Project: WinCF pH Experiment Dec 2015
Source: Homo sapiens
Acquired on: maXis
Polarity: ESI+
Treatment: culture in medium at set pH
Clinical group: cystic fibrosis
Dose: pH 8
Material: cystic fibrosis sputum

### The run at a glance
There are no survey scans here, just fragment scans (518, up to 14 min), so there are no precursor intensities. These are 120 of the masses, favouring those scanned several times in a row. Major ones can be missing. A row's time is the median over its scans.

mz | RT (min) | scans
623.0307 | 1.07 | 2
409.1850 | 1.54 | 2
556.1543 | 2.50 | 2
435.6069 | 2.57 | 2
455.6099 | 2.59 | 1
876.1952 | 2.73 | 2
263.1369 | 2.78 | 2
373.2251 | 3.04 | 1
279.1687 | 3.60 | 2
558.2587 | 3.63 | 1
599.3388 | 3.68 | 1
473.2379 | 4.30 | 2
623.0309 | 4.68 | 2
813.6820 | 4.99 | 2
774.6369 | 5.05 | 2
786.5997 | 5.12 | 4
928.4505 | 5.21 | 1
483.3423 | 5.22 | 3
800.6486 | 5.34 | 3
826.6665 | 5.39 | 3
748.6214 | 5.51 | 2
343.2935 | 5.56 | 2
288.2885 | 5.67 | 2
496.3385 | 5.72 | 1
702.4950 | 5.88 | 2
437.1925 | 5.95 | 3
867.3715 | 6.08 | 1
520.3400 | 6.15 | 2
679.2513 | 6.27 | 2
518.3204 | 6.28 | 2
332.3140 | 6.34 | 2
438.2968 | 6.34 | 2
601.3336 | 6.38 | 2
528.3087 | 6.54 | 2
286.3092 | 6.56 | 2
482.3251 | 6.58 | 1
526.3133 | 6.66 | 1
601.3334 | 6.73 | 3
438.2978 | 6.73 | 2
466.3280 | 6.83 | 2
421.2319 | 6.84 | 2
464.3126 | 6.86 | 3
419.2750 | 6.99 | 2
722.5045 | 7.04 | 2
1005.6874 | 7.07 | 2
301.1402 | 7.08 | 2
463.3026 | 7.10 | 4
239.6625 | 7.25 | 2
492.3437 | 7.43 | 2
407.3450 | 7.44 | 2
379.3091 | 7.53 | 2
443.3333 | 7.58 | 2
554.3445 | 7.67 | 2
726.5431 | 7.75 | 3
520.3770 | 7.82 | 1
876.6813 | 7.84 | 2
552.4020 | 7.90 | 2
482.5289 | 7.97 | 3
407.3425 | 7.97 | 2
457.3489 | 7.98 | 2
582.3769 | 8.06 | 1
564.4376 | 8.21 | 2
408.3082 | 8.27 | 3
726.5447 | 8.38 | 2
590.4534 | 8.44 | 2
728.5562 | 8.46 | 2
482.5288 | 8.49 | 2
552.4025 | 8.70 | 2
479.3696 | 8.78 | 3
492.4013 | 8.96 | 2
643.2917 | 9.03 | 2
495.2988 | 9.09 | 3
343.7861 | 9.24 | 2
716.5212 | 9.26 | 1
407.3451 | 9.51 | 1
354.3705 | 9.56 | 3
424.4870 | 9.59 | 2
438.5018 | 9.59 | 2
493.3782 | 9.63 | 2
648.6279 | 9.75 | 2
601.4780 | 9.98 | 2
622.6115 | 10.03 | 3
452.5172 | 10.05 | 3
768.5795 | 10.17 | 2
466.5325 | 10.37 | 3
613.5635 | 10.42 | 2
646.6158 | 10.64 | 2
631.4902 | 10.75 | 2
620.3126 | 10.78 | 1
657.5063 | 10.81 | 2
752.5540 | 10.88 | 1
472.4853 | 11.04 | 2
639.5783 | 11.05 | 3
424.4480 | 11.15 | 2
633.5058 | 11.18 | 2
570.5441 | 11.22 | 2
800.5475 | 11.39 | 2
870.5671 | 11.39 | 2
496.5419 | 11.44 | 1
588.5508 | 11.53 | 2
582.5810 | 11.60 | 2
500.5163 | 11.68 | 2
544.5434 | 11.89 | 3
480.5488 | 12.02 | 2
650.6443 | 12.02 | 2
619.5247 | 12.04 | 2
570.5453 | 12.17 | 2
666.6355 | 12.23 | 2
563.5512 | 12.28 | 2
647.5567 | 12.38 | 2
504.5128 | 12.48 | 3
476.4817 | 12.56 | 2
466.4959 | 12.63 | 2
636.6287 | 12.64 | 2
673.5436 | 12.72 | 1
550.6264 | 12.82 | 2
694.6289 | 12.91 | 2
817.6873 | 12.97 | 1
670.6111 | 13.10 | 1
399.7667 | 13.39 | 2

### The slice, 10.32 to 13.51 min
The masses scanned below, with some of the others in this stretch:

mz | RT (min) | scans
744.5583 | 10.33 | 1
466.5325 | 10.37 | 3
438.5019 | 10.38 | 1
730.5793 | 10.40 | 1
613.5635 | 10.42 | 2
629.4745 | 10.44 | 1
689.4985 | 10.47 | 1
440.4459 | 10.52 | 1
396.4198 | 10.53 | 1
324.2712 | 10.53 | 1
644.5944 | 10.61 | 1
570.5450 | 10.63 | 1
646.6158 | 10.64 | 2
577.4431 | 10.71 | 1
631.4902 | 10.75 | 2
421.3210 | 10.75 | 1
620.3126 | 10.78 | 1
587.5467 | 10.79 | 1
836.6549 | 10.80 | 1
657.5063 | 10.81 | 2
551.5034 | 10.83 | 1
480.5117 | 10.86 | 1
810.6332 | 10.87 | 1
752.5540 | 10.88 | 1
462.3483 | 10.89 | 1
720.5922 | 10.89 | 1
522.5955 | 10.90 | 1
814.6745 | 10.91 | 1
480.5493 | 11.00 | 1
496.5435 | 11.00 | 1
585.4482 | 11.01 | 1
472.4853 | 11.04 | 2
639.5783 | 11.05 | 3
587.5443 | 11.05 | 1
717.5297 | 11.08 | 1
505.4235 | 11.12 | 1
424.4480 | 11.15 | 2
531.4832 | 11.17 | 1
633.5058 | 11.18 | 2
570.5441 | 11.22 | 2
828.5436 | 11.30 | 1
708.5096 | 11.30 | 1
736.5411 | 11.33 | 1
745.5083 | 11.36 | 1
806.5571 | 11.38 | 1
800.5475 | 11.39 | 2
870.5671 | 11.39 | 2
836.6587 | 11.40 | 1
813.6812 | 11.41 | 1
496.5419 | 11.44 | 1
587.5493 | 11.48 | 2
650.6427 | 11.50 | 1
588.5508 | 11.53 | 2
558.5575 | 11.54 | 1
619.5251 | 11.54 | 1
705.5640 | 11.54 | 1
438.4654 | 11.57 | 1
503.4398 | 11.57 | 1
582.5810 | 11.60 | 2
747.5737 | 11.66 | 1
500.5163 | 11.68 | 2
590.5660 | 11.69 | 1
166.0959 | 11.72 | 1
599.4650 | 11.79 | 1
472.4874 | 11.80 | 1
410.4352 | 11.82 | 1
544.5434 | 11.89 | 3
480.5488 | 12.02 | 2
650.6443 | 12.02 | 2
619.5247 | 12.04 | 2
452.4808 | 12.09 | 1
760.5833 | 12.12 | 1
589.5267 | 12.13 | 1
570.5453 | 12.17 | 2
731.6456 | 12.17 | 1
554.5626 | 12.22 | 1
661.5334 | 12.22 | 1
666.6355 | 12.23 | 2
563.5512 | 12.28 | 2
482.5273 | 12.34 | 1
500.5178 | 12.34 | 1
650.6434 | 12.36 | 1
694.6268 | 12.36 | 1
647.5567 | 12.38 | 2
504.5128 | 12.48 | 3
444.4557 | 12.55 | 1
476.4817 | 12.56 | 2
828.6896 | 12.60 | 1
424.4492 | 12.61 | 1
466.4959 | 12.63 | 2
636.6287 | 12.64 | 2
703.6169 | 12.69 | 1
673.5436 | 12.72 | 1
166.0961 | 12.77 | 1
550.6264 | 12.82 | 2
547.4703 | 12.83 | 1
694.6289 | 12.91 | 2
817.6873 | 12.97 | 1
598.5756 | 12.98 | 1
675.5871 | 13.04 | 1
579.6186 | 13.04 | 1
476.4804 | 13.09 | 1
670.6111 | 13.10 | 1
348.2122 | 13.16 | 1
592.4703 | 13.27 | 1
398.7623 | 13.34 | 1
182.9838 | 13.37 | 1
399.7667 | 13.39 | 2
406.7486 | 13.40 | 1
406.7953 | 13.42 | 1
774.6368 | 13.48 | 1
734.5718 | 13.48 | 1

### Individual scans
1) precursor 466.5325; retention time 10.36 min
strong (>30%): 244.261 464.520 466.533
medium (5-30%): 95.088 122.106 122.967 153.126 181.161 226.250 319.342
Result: Best ion formula, uncertain: C32H68N+. Some main peaks are unassigned, so the spectrum may be mixed.

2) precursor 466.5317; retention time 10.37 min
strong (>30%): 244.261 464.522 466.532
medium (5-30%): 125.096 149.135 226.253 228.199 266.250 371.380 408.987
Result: Best ion formula, uncertain: C32H68N+.

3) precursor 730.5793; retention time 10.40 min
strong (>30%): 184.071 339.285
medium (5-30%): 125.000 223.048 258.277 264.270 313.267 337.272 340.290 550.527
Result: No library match. Formula: undetermined.

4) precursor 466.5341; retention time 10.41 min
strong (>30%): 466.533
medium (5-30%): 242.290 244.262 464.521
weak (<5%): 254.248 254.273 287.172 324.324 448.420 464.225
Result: Best ion formula, uncertain: C32H68N+. A better scan would help confirm this.

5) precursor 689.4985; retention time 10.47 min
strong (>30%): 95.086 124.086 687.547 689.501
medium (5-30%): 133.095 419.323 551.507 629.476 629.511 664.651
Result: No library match. Formula: undetermined. Neutral losses: C2H4O2 to 629.476. Low-mass fragments fit 124.086 C6H10N3+.

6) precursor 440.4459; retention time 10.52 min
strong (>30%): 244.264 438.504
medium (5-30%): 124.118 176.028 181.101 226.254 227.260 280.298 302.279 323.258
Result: Best ion formula, uncertain: C28H58NO2+. A better scan would help confirm this. Some main peaks are unassigned, so the spectrum may be mixed.

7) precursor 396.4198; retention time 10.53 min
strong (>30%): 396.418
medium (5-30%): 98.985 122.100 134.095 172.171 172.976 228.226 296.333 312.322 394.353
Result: Best ion formula, uncertain: C26H54NO+. A better scan would help confirm this. Some main peaks are unassigned, so the spectrum may be mixed.

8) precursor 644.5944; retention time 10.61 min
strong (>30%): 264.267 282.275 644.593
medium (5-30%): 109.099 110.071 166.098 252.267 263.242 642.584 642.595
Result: Best ion formula, uncertain: C40H79NNaO3+. Another ion of the same compound would help confirm this.

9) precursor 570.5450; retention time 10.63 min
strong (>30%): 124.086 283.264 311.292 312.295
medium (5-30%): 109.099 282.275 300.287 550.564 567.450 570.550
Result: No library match. Formula: undetermined.

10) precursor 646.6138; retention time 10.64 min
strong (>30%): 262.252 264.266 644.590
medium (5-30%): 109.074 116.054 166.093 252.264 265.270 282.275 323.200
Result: The ion is C42H80NO3+. A better scan would help confirm this.

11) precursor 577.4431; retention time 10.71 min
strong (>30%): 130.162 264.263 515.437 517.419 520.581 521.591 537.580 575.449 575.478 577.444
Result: Best ion formula, uncertain: C35H61O6+. Some main peaks are unassigned, so the spectrum may be mixed.

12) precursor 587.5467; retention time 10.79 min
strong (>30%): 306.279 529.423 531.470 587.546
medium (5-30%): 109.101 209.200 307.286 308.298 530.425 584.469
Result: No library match. Formula: undetermined. Low-mass fragments fit 109.101 C8H13+.

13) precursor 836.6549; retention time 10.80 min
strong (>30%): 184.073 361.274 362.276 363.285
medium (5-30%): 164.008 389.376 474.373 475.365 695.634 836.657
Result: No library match. Formula: undetermined.

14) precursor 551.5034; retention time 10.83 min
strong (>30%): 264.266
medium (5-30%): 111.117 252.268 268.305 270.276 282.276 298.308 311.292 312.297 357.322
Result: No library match. Formula: undetermined. Low-mass fragments fit 111.117 C8H15+.

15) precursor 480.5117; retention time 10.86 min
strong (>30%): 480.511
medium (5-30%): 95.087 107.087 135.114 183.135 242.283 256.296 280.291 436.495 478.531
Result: Best ion formula, uncertain: C32H66NO+.

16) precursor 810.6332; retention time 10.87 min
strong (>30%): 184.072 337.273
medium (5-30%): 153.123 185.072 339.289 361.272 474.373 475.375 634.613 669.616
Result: Best ion formula, uncertain: C47H89NO7P+. Likely class: Glycerophospholipids.
Peak formulas, by exact mass: 337.273 C21H37O3+; 339.289 C21H39O3+; 361.272 C23H37O3+; 634.613 C41H80NO3+ loss of C6H9O4P; 669.616 C45H81O3+ loss of C2H8NO4P

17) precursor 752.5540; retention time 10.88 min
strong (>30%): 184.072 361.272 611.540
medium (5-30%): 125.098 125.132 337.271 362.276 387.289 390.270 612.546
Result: Best ion formula, uncertain: C43H79NO7P+.
Peak formulas, by exact mass: 125.132 C9H17+; 337.271 C21H37O3+; 361.272 C23H37O3+; 387.289 C25H39O3+; 611.540 C41H71O3+ loss of C2H8NO4P; 612.546 C37H75NO3P+ loss of C6H4O4

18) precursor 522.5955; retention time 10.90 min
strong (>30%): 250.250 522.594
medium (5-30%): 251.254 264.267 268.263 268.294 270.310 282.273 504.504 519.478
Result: Best ion formula, uncertain: C36H76N+. Some main peaks are unassigned, so the spectrum may be mixed.

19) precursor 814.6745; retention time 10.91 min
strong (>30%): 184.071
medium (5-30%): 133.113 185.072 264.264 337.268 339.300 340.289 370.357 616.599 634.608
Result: Tentatively the lipid SM 41:3;O2 (C46H89N2O6P, [M+NH4]+).
Peak formulas, by exact mass: 339.300 C20H39N2O2+; 634.608 C41H80NO3+ loss of C5H13N2O3P

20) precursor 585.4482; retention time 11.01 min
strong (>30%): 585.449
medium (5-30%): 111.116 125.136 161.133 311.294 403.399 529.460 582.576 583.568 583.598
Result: Best ion formula, uncertain: C37H61O5+.

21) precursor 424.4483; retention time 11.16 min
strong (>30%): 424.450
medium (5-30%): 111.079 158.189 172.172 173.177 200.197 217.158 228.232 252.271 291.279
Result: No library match. Formula: undetermined. Low-mass fragments fit 158.189 C10H24N+.

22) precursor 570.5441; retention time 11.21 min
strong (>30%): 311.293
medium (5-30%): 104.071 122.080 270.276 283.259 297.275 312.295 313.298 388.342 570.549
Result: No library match. Tentative formulas, best first: C35H72NO4+, score 0.53. Assuming C35H72NO4+: assigned product ions: 388.342 C22H46NO4+, 311.293 C20H39O2+, 270.276 C17H36NO+.

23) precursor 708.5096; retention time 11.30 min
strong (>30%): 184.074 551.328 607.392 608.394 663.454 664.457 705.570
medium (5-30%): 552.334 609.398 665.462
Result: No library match. Formula: undetermined. Neutral losses: C2H7N to 663.454.

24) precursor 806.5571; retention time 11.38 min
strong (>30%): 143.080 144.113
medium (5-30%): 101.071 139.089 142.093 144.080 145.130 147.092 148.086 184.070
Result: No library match. Formula: undetermined. Low-mass fragments fit 101.071 C4H9N2O+.

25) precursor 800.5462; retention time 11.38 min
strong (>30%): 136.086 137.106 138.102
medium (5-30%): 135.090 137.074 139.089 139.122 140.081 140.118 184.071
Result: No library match. Formula: undetermined.

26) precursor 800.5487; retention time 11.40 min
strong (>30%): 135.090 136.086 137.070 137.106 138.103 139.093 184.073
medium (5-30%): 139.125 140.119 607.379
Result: Best ion formula, uncertain: C42H79N3O9P+. Another ion of the same compound would help confirm this.
Peak formulas, by exact mass: 135.090 C8H11N2+; 136.086 C7H10N3+; 137.070 C7H9N2O+; 137.106 C8H13N2+

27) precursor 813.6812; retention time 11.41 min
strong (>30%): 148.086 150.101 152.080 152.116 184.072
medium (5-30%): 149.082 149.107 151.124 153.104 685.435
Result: Lipid: SM 42:2;O2 (C47H93N2O6P, [M+H]+).

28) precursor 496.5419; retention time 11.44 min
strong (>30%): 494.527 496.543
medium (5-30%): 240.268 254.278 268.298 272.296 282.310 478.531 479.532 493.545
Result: The ion is C33H70NO+.

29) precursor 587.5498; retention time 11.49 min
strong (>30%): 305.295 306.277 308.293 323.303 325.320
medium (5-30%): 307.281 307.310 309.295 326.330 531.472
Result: C38H71N2O2+; most likely C38H70N2O2 as [M+H]+. No structure assigned.
Structure candidates for C38H70N2O2 [M+H]+, most likely first: 38% CCCCCC=CCC=CCCCCCCCC(=O)NCCNC(=O)CCCCCCCC=CCCCCCCCC; 62% none of these
Peak formulas, by exact mass: 305.295 C20H37N2+; 306.277 C20H36NO+; 307.310 C20H39N2+; 308.293 C20H38NO+; 323.303 C20H39N2O+; 325.320 C20H41N2O+

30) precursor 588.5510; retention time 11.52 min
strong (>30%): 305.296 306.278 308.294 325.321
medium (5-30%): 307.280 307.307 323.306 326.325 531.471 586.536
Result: Best ion formula, uncertain: C38H71N2O2+. The selected precursor is its M+1 isotope peak.

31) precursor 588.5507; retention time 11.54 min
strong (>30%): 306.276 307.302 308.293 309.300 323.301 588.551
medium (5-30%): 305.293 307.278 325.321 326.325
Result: Best ion formula, uncertain: C38H71N2O2+. The selected precursor is its M+1 isotope peak.

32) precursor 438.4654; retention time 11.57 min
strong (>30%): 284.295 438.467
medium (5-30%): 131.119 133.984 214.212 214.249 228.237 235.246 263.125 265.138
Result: Best ion formula, uncertain: C29H60NO+. Some main peaks are unassigned, so the spectrum may be mixed.

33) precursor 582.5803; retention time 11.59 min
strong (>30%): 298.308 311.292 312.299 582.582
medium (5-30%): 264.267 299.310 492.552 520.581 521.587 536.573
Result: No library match. Formula: undetermined.

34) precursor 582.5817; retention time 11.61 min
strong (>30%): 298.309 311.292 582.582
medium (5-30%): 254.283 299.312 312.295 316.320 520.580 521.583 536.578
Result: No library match. Tentative formulas, best first: C37H76NO3+, score 0.71. If right, neutral C37H75NO3, [M+H]+. Assuming C37H76NO3+: fragment formulas: 536.578 C36H74NO+, 520.580 C36H74N+, 316.320 C19H42NO2+, 311.292 C20H39O2+, 298.309 C19H40NO+, 254.283 C17H36N+.

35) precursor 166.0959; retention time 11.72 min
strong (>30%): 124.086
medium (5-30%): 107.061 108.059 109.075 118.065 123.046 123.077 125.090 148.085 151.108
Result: C8H12N3O+; most likely C8H11N3O as [M+H]+. No structure assigned. A better scan would help confirm this.
Peak formulas, by exact mass: 107.061 C6H7N2+ loss of C2H5NO; 109.075 C6H9N2+ loss of C2H3NO; 124.086 C6H10N3+ loss of C2H2O

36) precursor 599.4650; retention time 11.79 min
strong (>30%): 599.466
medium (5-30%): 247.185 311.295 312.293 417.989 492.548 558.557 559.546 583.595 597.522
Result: Best ion formula, uncertain: C38H63O5+.

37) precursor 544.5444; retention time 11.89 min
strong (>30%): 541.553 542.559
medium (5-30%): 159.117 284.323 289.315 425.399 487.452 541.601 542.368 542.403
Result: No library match. Formula: undetermined. Low-mass fragments fit 159.117 C12H15+.

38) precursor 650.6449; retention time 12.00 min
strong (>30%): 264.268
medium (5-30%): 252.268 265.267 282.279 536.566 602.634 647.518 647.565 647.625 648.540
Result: C42H84NO3+; most likely C42H83NO3 as [M+H]+. No structure assigned. A better scan would help confirm this.
Peak formulas, by exact mass: 252.268 C17H34N+; 264.268 C18H34N+; 282.279 C18H36NO+

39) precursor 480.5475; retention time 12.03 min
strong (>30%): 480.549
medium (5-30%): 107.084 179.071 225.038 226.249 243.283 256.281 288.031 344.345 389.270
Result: Best ion formula, uncertain: C33H70N+.

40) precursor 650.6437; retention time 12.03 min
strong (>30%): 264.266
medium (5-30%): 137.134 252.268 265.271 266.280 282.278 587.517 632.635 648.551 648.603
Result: Fragments are those of a ceramide. Mass fits Cer 18:1;O2/24:0, C42H83NO3, as [M+H]+.
Peak formulas, by exact mass: 252.268 C17H34N+; 264.266 C18H34N+; 282.278 C18H36NO+; 632.635 C42H82NO2+ loss of H2O

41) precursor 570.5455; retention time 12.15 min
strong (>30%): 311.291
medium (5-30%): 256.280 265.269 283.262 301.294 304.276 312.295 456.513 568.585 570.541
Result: Best ion formula, uncertain: C35H72NO4+. A better scan would help confirm this. Some main peaks are unassigned, so the spectrum may be mixed.

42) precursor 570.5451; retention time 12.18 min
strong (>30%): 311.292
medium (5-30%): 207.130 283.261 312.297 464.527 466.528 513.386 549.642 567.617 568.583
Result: Best ion formula, uncertain: C35H72NO4+. A better scan would help confirm this.
Peak formulas, by exact mass: 283.261 C18H35O2+; 311.292 C20H39O2+

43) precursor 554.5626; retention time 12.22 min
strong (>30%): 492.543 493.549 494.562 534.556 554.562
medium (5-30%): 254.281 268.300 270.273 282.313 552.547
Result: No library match. Formula: undetermined. Neutral losses: HF to 534.556.

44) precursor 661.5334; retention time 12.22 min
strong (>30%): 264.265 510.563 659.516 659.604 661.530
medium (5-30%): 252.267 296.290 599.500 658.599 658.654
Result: Best ion formula, uncertain: C36H73N2O8+.

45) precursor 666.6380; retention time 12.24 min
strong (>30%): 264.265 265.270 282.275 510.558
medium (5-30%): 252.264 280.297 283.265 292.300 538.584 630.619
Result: Best ion formula, uncertain: C42H84NO4+. A better scan would help confirm this. Some main peaks are unassigned, so the spectrum may be mixed.

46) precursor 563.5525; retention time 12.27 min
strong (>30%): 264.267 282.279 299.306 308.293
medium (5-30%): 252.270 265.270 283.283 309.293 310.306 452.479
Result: The ion at 282.279 would be the monomer if this is a proton-bound dimer. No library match. Formula: undetermined.

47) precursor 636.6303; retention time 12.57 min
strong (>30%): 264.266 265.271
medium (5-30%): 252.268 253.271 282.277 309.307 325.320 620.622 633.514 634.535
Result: Tentatively the lipid Cer 41:1;O2 (C41H81NO3, [M+H]+). A better scan would help confirm this.
Peak formulas, by exact mass: 252.268 C17H34N+; 264.266 C18H34N+; 282.277 C18H36NO+

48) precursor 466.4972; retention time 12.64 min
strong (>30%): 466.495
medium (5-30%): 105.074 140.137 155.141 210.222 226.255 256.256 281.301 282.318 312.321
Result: Best ion formula, uncertain: C31H64NO+. A better scan would help confirm this.

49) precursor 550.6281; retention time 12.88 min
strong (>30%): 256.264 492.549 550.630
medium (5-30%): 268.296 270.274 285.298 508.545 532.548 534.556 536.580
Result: Best ion formula, uncertain: C38H80N+. A better scan would help confirm this. Some main peaks are unassigned, so the spectrum may be mixed.

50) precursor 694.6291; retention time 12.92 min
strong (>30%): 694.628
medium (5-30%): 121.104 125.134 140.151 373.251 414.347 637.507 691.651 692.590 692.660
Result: Best ion formula, uncertain: C43H84NO5+. Some main peaks are unassigned, so the spectrum may be mixed.

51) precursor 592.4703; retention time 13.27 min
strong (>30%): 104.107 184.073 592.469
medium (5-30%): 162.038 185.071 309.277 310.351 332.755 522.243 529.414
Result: Best ion formula, uncertain: C32H67NO6P+. A better scan would help confirm this.
Peak formulas, by exact mass: 104.107 C5H14NO+; 309.277 C20H37O2+; 592.469 precursor

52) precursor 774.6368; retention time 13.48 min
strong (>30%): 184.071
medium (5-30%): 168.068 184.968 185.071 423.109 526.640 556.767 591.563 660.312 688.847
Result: ether phosphatidylcholine; PC O-36:1; C44H88NO7P; [M+H]+. Only the total of carbons and double bonds is known.

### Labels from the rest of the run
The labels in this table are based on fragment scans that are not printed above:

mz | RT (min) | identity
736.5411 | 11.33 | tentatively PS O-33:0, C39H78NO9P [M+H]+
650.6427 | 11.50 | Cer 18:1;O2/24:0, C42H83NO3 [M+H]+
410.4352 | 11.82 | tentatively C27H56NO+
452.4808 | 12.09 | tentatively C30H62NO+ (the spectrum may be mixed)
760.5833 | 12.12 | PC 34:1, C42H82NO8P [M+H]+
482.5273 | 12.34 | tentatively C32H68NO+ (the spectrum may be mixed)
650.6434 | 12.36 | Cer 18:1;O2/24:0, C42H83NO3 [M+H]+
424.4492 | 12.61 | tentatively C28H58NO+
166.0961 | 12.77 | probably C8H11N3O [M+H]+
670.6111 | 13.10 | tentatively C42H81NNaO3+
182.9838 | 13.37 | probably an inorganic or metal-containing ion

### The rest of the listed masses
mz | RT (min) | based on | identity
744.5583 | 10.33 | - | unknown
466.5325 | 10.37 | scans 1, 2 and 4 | tentatively C32H68N+ (the spectrum may be mixed)
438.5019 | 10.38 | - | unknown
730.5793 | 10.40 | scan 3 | unknown
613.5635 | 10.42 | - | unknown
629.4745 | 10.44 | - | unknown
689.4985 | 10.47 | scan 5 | unknown
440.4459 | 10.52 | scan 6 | tentatively C28H58NO2+ (the spectrum may be mixed)
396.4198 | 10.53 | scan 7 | tentatively C26H54NO+ (the spectrum may be mixed)
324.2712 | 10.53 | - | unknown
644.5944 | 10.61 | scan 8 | tentatively C40H79NNaO3+
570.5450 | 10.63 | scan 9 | unknown
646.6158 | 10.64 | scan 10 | probably C42H80NO3+
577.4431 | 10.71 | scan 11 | tentatively C35H61O6+ (the spectrum may be mixed)
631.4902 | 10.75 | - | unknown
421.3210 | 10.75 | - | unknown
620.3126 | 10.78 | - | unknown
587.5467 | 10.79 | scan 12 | unknown
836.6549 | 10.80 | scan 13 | unknown
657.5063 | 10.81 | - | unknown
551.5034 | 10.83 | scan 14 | unknown
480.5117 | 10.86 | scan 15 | tentatively C32H66NO+
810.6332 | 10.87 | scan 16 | tentatively C47H89NO7P+
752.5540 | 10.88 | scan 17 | tentatively C43H79NO7P+
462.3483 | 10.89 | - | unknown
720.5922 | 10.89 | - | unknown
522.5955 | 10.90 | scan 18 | tentatively C36H76N+ (the spectrum may be mixed)
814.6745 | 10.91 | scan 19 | tentatively SM 41:3;O2, C46H89N2O6P [M+NH4]+
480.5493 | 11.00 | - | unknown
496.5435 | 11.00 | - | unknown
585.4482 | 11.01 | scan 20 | tentatively C37H61O5+
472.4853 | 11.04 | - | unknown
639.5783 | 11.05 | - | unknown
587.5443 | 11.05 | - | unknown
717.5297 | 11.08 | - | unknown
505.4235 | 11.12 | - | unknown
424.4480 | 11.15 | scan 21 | unknown
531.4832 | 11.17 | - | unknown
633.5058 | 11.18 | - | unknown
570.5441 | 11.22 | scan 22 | unknown
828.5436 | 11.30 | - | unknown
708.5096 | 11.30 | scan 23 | unknown
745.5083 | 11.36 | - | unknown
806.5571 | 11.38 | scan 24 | unknown
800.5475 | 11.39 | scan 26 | tentatively C42H79N3O9P+
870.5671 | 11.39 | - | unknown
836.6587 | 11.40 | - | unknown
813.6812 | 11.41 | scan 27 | SM 42:2;O2, C47H93N2O6P [M+H]+
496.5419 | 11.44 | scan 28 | probably C33H70NO+
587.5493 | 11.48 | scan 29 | probably C38H70N2O2 [M+H]+
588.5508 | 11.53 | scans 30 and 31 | perhaps an isotope peak of C38H71N2O2+
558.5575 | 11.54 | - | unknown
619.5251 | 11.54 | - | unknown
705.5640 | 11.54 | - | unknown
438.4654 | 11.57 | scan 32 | tentatively C29H60NO+ (the spectrum may be mixed)
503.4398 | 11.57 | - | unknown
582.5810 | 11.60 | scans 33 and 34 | unknown
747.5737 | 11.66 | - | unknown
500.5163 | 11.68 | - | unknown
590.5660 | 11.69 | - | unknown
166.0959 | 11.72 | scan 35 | probably C8H11N3O [M+H]+
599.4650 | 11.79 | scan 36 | tentatively C38H63O5+
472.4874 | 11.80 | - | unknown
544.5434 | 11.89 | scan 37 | unknown
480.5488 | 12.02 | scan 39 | tentatively C33H70N+
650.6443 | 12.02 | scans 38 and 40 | Cer 18:1;O2/24:0, C42H83NO3 [M+H]+
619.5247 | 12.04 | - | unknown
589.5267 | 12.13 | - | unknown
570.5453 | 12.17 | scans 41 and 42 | tentatively C35H72NO4+ (the spectrum may be mixed)
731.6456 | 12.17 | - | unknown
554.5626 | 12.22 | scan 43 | unknown
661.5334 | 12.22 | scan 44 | tentatively C36H73N2O8+
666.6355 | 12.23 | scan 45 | tentatively C42H84NO4+ (the spectrum may be mixed)
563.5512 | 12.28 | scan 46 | unknown
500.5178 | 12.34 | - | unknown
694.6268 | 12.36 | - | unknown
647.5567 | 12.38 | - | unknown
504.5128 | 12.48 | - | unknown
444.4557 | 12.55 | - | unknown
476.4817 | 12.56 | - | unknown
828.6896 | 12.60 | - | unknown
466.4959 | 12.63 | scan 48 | tentatively C31H64NO+
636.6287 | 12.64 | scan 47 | tentatively Cer 41:1;O2, C41H81NO3 [M+H]+
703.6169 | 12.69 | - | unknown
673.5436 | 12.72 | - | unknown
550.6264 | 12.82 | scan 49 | tentatively C38H80N+ (the spectrum may be mixed)
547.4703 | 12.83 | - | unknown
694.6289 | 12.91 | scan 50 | tentatively C43H84NO5+ (the spectrum may be mixed)
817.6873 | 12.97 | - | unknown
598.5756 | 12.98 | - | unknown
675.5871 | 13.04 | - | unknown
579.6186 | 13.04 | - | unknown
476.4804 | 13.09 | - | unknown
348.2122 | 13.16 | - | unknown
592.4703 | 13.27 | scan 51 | tentatively C32H67NO6P+
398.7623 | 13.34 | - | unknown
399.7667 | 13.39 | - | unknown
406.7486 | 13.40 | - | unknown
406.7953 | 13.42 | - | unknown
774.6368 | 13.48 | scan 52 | PC O-36:1, C44H88NO7P [M+H]+
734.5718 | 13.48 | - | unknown